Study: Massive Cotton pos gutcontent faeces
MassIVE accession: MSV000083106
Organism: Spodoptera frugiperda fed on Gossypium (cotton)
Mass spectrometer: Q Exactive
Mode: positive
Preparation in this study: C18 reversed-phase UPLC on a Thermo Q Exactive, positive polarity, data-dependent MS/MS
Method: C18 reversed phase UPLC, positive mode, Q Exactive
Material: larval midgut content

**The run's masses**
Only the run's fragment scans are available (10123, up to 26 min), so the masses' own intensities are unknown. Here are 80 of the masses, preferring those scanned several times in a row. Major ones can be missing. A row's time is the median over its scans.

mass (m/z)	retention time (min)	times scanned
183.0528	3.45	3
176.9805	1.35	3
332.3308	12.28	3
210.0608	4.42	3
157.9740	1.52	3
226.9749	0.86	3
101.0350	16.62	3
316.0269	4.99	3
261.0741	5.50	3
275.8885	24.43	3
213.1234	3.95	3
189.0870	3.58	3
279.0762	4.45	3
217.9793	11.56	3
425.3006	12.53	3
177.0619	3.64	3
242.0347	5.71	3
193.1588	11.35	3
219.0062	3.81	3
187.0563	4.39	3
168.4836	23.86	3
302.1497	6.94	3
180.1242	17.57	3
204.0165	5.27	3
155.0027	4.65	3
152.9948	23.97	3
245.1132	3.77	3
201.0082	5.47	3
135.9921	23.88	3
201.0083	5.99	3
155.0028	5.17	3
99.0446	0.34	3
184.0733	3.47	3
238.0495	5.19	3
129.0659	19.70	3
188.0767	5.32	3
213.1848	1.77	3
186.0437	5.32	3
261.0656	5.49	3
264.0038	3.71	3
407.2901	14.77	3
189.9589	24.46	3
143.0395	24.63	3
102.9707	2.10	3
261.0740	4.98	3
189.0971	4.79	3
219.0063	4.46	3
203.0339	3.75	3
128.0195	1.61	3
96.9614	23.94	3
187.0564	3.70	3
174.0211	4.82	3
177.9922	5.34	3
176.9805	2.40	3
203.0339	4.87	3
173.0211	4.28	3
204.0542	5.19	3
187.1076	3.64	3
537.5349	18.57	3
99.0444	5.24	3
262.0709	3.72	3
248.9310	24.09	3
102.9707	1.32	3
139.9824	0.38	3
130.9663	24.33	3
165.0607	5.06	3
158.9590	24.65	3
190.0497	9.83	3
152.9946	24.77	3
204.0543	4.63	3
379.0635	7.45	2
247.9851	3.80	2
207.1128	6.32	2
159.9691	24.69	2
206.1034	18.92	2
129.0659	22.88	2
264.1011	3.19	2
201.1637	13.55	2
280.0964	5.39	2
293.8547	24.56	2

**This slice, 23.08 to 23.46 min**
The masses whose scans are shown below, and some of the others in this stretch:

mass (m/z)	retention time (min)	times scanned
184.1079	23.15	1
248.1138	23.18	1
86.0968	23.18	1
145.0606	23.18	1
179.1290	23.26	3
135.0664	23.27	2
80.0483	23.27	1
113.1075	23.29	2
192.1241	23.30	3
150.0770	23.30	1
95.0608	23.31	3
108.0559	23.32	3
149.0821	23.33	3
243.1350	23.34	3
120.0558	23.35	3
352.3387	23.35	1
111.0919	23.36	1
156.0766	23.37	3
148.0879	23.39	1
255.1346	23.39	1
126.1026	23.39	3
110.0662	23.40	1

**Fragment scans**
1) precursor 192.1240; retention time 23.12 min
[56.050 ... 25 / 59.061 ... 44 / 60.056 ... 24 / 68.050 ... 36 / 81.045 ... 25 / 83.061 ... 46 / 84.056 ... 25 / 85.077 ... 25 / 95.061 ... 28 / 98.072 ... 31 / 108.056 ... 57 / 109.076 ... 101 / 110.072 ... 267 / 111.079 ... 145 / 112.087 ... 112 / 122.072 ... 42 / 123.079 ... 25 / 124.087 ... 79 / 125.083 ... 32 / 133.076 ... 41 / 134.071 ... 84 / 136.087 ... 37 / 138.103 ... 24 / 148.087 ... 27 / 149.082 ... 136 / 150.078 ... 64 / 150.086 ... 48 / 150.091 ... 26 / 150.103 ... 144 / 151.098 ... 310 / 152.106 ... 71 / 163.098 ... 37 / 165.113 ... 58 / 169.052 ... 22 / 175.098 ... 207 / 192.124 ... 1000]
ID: Composition C9H14N5+; not identified further.

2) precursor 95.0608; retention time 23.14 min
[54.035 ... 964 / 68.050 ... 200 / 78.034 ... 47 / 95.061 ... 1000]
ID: Composition C5H7N2+; not identified further.

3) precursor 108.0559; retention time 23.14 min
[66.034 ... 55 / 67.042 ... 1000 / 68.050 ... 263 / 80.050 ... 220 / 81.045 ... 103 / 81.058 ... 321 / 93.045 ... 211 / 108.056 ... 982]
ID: Likely formula C5H5N3 ([M+H]+, ion C5H6N3+).

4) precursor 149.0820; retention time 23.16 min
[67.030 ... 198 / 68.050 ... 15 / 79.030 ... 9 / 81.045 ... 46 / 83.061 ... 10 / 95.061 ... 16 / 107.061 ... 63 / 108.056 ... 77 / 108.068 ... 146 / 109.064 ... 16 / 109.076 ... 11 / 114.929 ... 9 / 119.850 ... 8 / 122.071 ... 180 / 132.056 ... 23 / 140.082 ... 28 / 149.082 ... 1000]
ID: Composition C7H9N4+; not identified further.

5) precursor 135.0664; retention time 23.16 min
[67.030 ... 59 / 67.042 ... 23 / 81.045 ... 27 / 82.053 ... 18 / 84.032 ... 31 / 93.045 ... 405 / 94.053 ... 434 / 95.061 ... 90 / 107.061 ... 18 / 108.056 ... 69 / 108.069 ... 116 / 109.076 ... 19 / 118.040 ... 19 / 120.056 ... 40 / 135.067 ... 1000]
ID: Composition C6H7N4+; not identified further.

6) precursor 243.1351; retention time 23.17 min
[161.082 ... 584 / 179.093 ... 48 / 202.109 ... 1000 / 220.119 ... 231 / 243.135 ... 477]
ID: Composition C12H15N6+; not identified further. Another ion of the same compound would help confirm this.

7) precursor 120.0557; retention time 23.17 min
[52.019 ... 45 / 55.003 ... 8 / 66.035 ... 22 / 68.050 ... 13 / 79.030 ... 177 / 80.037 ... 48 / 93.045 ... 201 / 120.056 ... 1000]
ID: Composition C6H6N3+; not identified further.

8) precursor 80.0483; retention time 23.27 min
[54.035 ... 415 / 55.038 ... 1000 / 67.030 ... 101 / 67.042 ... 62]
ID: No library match. No formula scored well. Small ions: 54.035 C3H4N+.

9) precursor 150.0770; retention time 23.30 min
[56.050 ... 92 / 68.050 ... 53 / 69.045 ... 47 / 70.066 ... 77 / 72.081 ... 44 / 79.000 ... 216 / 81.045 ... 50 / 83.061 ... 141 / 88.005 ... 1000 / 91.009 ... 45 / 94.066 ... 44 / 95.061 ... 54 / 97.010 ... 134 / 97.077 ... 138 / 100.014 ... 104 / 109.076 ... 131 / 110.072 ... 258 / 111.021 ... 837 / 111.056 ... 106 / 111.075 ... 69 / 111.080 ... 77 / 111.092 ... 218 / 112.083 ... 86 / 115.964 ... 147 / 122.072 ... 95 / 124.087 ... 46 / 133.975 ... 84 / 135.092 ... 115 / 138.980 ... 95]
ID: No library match. No formula scored well. Small ions: 122.072 C6H8N3+, 111.092 C6H11N2+, 97.077 C5H9N2+, 83.061 C4H7N2+, 56.050 C3H6N+.

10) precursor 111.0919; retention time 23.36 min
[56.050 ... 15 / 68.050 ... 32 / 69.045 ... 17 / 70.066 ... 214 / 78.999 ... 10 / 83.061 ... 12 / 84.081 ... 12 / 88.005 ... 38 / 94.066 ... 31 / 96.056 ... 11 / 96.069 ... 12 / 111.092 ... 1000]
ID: Composition C6H11N2+; not identified further.

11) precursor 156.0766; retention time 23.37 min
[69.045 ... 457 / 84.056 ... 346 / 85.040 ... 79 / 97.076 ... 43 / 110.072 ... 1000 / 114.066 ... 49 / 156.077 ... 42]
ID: Likely formula C6H9N3O2 ([M+H]+, ion C6H10N3O2+).
Possible structures for C6H9N3O2 [M+H]+ (probability):
histidine, NC(Cc1c[nH]cn1)C(=O)O, p=0.14
3-(1-Pyrazolyl)-alanine, NC(Cn1cccn1)C(=O)O, p=0.07
2-(pyrazol-1-ylamino)propanoic acid, CC(Nn1cccn1)C(=O)O, p=0.07
not listed, p=0.72

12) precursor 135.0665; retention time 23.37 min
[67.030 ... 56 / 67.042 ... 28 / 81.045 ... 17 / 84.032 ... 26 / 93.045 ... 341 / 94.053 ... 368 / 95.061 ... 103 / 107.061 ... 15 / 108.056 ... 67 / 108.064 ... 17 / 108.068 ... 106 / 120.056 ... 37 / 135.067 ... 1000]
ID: Composition C6H7N4+; not identified further.

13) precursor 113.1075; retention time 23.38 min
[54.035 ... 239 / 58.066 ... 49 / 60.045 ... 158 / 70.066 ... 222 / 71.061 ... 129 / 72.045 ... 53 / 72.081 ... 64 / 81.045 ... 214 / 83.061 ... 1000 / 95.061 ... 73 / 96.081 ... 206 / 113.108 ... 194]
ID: Likely formula C6H12N2 ([M+H]+, ion C6H13N2+).

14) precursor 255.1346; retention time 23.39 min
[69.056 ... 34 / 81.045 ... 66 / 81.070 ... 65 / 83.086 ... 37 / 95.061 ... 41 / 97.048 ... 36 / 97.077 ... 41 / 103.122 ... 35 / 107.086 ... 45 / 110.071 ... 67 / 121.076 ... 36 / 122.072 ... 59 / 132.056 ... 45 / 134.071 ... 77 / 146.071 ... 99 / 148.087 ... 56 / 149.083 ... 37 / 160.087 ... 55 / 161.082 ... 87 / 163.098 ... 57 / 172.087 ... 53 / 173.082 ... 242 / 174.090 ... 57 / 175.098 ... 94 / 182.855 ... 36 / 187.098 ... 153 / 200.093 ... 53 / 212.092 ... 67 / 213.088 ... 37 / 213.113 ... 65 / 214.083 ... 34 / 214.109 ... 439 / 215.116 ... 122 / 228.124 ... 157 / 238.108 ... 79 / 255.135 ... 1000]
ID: Composition C13H15N6+; not identified further. Another ion of the same compound would help confirm this.

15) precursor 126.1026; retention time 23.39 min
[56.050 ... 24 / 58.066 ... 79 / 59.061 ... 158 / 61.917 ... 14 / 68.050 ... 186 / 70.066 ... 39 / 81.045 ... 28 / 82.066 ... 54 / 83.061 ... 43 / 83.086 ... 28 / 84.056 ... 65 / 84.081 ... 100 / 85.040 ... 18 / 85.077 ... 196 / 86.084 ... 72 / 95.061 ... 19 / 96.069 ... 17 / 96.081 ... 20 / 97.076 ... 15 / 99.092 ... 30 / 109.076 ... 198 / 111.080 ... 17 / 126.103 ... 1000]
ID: Composition C6H12N3+; not identified further.

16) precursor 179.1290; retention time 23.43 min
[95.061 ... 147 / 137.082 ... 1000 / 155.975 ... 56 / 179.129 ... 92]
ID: Composition C9H15N4+; not identified further.

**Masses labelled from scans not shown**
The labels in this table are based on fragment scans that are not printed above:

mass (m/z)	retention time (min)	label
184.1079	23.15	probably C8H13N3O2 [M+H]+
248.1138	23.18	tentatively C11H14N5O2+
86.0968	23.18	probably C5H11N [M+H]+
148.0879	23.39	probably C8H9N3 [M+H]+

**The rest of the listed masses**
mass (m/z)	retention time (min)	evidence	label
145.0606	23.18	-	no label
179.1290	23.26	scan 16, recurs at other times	C9H15N4+ (perhaps background, or a peak's tail)
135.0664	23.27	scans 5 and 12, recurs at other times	C6H7N4+ (perhaps background, or a peak's tail)
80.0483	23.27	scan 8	no label
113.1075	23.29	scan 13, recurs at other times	probably C6H12N2 [M+H]+ (perhaps background, or a peak's tail)
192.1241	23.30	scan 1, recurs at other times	C9H14N5+ (perhaps background, or a peak's tail)
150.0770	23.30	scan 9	no label
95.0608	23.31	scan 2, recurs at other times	C5H7N2+ (perhaps background, or a peak's tail)
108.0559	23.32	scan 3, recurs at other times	probably C5H5N3 [M+H]+ (perhaps background, or a peak's tail)
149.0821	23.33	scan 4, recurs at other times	C7H9N4+ (perhaps background, or a peak's tail)
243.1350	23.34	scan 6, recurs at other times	probably C12H15N6+ (perhaps background, or a peak's tail)
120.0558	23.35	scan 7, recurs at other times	C6H6N3+ (perhaps background, or a peak's tail)
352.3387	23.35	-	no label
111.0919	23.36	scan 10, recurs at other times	C6H11N2+ (perhaps background, or a peak's tail)
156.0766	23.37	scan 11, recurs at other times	probably C6H9N3O2 [M+H]+ (perhaps background, or a peak's tail)
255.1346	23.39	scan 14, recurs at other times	probably C13H15N6+ (perhaps background, or a peak's tail)
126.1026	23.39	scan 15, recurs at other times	C6H12N3+ (perhaps background, or a peak's tail)
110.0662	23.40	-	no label